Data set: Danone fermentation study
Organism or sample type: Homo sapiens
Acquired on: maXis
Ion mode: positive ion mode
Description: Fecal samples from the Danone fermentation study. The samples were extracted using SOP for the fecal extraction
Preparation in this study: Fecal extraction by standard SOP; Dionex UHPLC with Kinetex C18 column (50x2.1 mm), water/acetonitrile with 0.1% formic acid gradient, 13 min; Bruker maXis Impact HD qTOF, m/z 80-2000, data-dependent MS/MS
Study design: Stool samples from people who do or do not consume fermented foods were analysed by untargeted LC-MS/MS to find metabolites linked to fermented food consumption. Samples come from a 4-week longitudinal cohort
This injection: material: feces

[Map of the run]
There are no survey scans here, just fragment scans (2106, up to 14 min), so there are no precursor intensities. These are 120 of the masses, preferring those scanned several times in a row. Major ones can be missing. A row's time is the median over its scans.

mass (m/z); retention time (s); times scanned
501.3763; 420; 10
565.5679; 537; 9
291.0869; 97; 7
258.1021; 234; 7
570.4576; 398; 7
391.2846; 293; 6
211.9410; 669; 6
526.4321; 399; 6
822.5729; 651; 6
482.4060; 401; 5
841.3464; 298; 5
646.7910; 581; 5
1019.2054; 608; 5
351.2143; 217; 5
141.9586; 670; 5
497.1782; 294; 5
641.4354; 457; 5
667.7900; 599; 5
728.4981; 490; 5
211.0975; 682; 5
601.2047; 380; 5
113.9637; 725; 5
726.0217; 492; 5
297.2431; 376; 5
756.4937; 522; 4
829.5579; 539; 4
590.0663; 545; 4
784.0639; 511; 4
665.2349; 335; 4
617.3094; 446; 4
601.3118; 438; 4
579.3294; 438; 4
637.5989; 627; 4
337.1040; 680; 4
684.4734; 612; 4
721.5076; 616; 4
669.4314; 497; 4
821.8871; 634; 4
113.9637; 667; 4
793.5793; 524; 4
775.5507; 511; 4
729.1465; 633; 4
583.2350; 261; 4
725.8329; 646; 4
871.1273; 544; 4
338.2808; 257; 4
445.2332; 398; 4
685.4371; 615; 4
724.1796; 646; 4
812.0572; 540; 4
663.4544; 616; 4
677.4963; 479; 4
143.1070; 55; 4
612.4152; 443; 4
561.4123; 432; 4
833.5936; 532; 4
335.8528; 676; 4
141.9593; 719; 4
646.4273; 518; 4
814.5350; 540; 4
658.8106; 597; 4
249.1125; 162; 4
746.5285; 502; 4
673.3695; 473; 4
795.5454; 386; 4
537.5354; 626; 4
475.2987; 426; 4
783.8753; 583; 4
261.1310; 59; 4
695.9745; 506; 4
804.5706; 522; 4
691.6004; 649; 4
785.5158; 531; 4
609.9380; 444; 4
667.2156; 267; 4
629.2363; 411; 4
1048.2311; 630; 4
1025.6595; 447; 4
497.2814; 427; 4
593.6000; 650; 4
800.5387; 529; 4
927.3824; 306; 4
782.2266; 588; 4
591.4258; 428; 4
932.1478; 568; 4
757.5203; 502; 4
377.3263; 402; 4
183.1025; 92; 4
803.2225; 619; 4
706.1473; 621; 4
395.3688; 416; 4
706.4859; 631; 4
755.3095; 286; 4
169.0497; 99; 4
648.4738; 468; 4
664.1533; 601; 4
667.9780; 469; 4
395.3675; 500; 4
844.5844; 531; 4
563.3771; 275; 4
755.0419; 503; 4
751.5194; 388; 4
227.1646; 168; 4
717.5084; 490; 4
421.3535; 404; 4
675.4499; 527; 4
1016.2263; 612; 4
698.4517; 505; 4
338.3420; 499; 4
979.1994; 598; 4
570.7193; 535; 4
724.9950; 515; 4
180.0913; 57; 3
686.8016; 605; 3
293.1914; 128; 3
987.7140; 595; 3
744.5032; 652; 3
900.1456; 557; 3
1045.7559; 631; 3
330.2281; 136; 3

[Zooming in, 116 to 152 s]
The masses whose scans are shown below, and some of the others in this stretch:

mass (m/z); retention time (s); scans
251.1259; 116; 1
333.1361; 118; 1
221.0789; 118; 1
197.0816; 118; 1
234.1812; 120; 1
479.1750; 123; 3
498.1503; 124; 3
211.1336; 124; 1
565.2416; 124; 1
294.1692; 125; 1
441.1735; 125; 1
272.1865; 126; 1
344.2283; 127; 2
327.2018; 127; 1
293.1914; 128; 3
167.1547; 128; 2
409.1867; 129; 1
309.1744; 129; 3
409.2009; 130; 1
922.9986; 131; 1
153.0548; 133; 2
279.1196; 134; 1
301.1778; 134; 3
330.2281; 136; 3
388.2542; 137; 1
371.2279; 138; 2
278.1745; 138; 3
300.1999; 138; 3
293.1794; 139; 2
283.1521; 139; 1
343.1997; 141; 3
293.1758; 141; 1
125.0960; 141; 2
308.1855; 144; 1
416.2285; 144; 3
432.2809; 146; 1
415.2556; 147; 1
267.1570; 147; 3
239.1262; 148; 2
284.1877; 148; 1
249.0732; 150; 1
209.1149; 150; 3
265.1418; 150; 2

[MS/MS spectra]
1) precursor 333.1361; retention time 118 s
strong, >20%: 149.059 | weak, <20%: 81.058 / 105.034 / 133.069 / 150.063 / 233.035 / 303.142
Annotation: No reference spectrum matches. Ranked ion formulas (unconfirmed): C17H22N2O3P+ 0.39.

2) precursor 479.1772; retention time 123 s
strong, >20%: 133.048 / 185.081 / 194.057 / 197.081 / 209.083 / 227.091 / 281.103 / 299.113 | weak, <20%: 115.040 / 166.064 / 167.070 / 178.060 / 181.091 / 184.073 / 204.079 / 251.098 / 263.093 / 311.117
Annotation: Likely Kelampayoside A, COc1cc(OC2OC(COC3OCC(O)(CO)C3O)C(O)C(O)C2O)cc(OC)c1OC or a close isomer (C20H30O13, [M+H]+). Class: Organooxygen compounds.
Assigned peaks:
  133.048 C5H9O4+
  167.070 C9H11O3+
  185.081 C9H13O4+
  194.057 C10H10O4+•
  197.081 C10H13O4+
  227.091 C11H15O5+
  281.103 C14H17O6+
  299.113 C14H19O7+
Ranked candidates for C20H30O13 [M+H]+:
  Kelampayoside A, COc1cc(OC2OC(COC3OCC(O)(CO)C3O)C(O)C(O)C2O)cc(OC)c1OC 0.24
  COc1cc(OC2OC(COC3OCC(O)C(O)C3O)C(O)C(O)C2O)cc(OC)c1OC 0.03
  none of these 0.73

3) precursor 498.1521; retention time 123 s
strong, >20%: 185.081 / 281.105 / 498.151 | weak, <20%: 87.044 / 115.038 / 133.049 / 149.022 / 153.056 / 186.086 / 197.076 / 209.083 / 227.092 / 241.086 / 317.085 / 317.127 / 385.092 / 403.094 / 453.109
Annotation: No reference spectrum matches. No confident formula. Low-mass fragments fit 115.038 C5H7O3+, 87.044 C4H7O2+.

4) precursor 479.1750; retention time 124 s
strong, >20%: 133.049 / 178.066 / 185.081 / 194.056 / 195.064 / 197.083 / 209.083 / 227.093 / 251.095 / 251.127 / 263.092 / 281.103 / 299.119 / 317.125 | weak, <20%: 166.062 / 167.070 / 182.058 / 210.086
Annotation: The ion is C20H31O13+.

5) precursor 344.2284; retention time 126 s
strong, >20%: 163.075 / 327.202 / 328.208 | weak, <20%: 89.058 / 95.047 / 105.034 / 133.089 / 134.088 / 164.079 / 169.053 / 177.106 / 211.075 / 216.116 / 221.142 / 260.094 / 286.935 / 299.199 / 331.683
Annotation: Tentatively heptaethylene glycol, OCCOCCOCCOCCOCCOCCOCCO (C14H30O8, [M+NH4]+). A better scan would help confirm this.
Assigned peaks:
  105.034 C7H5O+
  163.075 C10H11O2+
  327.202 C14H31O8+ loss of NH3
Ranked candidates for C14H30O8 [M+NH4]+:
  heptaethylene glycol, OCCOCCOCCOCCOCCOCCOCCO 0.52
  none of these 0.48

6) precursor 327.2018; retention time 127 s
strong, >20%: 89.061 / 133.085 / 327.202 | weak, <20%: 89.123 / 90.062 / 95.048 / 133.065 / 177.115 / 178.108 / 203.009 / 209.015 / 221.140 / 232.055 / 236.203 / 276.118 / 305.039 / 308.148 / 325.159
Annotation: Appears at about the same time as scan 5, and together they fit one molecule, C14H30O8, as [M+NH4]+ there and [M+H]+ here. [M+H]+ of C14H30O8: heptaethylene glycol, OCCOCCOCCOCCOCCOCCOCCO. Class: Organooxygen compounds. A better scan would help confirm this.
Assigned peaks:
  133.065 C9H9O+
  133.085 C6H13O3+ (*CCOCCOCCO)
  327.202 precursor
Ranked candidates for C14H30O8 [M+H]+:
  heptaethylene glycol, OCCOCCOCCOCCOCCOCCOCCO 0.93
  none of these 0.07

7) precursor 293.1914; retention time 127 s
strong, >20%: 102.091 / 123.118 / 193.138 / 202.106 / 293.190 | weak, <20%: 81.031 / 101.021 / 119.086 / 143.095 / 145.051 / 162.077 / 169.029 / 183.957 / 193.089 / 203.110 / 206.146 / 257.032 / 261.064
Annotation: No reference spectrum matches. No confident formula. Low-mass fragments fit 119.086 C9H11+.

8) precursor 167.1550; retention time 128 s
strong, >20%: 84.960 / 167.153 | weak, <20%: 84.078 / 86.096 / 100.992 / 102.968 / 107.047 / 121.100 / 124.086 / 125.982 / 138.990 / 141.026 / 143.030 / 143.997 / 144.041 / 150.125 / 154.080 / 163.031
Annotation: The ion is C10H19N2+. A better scan would help confirm this.

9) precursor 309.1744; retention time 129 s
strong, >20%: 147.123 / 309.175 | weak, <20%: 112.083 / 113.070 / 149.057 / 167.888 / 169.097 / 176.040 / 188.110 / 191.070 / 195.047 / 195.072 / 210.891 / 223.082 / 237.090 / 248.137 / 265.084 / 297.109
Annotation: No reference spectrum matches. No confident formula. Low-mass fragments fit 147.123 C5H15N4O+, 113.070 C5H9N2O+.

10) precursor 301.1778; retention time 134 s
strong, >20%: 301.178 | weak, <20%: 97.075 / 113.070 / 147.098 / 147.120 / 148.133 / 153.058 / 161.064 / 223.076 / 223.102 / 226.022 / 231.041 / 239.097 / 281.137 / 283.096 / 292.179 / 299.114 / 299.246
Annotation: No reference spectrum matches. No confident formula. Low-mass fragments fit 148.133 C7H18NO2+, 113.070 C5H9N2O+, 97.075 C5H9N2+.

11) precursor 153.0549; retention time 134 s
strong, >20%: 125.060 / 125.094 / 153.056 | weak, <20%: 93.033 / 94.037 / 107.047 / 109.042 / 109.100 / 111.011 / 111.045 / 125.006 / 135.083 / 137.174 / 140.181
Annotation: C8H9O3+; most likely C8H8O3 as [M+H]+. No structure assigned.

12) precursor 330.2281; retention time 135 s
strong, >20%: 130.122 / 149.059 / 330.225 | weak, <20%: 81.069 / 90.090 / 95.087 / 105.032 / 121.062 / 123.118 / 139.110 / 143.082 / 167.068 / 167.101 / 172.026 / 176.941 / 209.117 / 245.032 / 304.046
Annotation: Best ion formula, uncertain: C17H32NO5+.
Assigned peaks:
  81.069 C6H9+
  130.122 C7H16NO+
  149.059 C9H9O2+
  330.225 precursor

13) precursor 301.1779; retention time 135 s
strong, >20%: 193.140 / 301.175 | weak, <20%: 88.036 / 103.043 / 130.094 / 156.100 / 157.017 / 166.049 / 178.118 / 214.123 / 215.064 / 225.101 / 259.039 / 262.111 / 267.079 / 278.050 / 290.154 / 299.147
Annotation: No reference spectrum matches. No confident formula.

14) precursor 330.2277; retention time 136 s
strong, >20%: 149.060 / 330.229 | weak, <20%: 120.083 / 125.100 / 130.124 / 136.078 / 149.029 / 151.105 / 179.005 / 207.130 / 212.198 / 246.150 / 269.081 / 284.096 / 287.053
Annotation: Best ion formula, uncertain: C17H32NO5+.
Assigned peaks:
  149.060 C9H9O2+
  246.150 C15H20NO2+
  330.229 precursor

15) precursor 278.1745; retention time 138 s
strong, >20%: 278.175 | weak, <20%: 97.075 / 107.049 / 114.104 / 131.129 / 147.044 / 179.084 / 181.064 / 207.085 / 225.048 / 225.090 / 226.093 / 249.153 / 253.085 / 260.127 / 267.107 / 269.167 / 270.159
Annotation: Best ion formula, uncertain: C16H24NO3+.

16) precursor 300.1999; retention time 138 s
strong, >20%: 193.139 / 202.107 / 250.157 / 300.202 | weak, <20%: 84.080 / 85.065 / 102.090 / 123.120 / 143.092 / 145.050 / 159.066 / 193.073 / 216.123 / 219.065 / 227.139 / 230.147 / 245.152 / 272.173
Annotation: Best ion formula, uncertain: C12H30NO7+. The call may need more than this one scan.

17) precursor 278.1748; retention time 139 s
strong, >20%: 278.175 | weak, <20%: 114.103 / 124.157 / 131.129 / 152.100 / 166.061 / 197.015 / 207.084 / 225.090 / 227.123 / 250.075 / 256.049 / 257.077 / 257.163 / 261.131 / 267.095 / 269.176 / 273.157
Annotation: Best ion formula, uncertain: C16H24NO3+. A better scan would help confirm this.

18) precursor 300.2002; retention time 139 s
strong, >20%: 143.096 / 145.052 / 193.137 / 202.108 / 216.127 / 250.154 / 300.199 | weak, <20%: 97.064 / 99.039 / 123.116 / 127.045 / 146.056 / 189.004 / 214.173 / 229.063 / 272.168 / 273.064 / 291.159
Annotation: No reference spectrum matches. No confident formula. Mass differences fit C2H4 to 272.168. Low-mass fragments fit 123.116 C9H15+.

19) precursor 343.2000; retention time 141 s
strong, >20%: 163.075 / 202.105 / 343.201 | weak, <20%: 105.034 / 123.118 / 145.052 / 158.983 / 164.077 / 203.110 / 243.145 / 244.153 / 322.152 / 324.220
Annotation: C20H27N2O3+; most likely C20H26N2O3 as [M+H]+. No structure assigned. A better scan would help confirm this.
Assigned peaks:
  105.034 C7H5O+
  145.052 C9H7NO+•
  163.075 C10H11O2+
  343.201 precursor

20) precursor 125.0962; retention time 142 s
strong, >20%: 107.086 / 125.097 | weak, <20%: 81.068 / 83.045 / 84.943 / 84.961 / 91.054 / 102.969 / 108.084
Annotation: C8H13O+; most likely C8H12O as [M+H]+. No structure assigned. A better scan would help confirm this.
Assigned peaks:
  91.054 C7H7+
  107.086 C8H11+ loss of H2O
  125.097 precursor
Ranked candidates for C8H12O [M+H]+:
  3-propan-2-ylidenecyclopentan-1-one, CC(C)=C1CCC(=O)C1 0.04
  3,5-Dimethyl-2-cyclohexen-1-one, CC1=CC(=O)CC(C)C1 0.04
  2,4-dimethylcyclohex-2-en-1-one, CC1=CC(C)CCC1=O 0.04
  1-(5-methylcyclopenten-1-yl)ethanone, CC(=O)C1=CCCC1C 0.03
  2,3-Dimethyl-2-cyclohexen-1-one, CC1=C(C)C(=O)CCC1 0.03
  none of these 0.82

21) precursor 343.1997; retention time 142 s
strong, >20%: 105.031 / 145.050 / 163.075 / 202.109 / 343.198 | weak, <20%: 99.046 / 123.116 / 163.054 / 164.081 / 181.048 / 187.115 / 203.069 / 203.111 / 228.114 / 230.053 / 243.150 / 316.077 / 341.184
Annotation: C20H27N2O3+; most likely C20H26N2O3 as [M+H]+. No structure assigned. A better scan would help confirm this.
Assigned peaks:
  163.054 C13H7+
  163.075 C10H11O2+
  202.109 C12H14N2O+•
  203.069 C12H11O3+
  343.198 precursor

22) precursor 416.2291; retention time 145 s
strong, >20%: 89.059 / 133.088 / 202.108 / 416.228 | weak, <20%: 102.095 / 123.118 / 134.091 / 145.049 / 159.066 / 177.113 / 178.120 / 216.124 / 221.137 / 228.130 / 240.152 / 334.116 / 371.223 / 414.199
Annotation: C20H34NO8+; most likely C20H33NO8 as [M+H]+. No structure assigned. A better scan would help confirm this.
Assigned peaks:
  89.059 C4H9O2+
  133.088 C9H11N+•
  145.049 C6H9O4+
  159.066 C7H11O4+
  177.113 C8H17O4+
  216.124 C10H18NO4+
  221.137 C10H21O5+
  416.228 precursor

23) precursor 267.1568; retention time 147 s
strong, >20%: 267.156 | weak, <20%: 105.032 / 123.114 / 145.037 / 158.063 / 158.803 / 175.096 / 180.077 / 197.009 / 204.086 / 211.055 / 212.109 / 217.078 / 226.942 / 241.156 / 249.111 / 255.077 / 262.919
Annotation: Best ion formula, uncertain: C13H24NaO4+. A better scan would help confirm this.

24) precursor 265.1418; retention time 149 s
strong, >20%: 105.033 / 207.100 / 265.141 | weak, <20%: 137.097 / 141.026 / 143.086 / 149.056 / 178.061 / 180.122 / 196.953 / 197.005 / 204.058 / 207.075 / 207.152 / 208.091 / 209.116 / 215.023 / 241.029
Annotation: Best ion formula, uncertain: C13H22NaO4+. A better scan would help confirm this.
Assigned peaks:
  105.033 C7H5O+
  137.097 C9H13O+
  143.086 C11H11+
  149.056 C7H10NaO2+
  207.100 C10H16NaO3+ loss of C3H6O
  209.116 C12H17O3+
  265.141 precursor

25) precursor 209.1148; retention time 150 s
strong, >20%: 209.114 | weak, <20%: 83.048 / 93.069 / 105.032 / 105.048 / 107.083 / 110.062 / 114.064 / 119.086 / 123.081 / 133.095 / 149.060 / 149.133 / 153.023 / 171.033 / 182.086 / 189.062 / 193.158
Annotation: Best ion formula, uncertain: C10H18NaO3+. A better scan would help confirm this.

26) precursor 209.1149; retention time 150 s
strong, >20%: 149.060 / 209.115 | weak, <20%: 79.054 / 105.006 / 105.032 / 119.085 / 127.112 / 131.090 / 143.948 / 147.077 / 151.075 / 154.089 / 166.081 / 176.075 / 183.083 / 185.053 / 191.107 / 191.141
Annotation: Best ion formula, uncertain: C10H18NaO3+. A better scan would help confirm this.

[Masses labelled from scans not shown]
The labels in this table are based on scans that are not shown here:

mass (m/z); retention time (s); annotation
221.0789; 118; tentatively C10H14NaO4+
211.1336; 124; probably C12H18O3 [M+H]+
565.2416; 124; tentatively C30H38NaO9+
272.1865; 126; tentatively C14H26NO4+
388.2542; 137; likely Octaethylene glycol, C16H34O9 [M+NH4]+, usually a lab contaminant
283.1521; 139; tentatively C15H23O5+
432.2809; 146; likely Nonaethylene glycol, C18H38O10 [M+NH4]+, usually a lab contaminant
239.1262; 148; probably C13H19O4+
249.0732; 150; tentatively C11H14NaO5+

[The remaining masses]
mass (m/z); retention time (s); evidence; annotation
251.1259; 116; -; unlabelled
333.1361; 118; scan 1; unlabelled
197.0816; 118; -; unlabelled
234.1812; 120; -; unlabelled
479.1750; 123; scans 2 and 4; likely Kelampayoside A or an isomer, C20H30O13 [M+H]+
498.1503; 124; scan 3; unlabelled
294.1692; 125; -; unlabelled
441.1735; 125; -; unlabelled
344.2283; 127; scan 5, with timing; probably [M+NH4]+ of the molecule that gives 327.2018 (likely heptaethylene glycol), usually a lab contaminant
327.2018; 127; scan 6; likely heptaethylene glycol, C14H30O8 [M+H]+, usually a lab contaminant
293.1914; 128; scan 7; unlabelled
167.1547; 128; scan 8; probably C10H19N2+
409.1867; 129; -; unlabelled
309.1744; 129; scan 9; unlabelled
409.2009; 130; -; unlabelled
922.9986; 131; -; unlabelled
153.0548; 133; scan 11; probably C8H8O3 [M+H]+
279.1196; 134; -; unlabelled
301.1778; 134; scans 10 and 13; unlabelled
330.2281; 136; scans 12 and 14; tentatively C17H32NO5+
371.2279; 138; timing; probably [M+H]+ of the molecule that gives 388.2542 (likely Octaethylene glycol), usually a lab contaminant
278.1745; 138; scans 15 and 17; tentatively C16H24NO3+
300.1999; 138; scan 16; tentatively C12H30NO7+
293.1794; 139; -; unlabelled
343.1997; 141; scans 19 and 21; probably C20H26N2O3 [M+H]+
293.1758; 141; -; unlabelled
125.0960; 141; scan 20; probably C8H12O [M+H]+
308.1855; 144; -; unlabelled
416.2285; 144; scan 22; probably C20H33NO8 [M+H]+
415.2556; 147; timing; probably [M+H]+ of the molecule that gives 432.2809 (likely Nonaethylene glycol), usually a lab contaminant
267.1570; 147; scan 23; tentatively C13H24NaO4+
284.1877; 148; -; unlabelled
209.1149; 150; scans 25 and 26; tentatively C10H18NaO3+
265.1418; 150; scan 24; tentatively C13H22NaO4+

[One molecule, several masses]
- At 127 s, 2 masses probably come from one molecule, likely heptaethylene glycol (C14H30O8), usually a lab contaminant: 327.2018 [M+H]+ and 344.2283 [M+NH4]+.
- At 137 s, 2 masses probably come from one molecule, likely Octaethylene glycol (C16H34O9), usually a lab contaminant: 388.2542 [M+NH4]+ and 371.2279 [M+H]+.
- At 146 s, 2 masses probably come from one molecule, likely Nonaethylene glycol (C18H38O10), usually a lab contaminant: 432.2809 [M+NH4]+ and 415.2556 [M+H]+.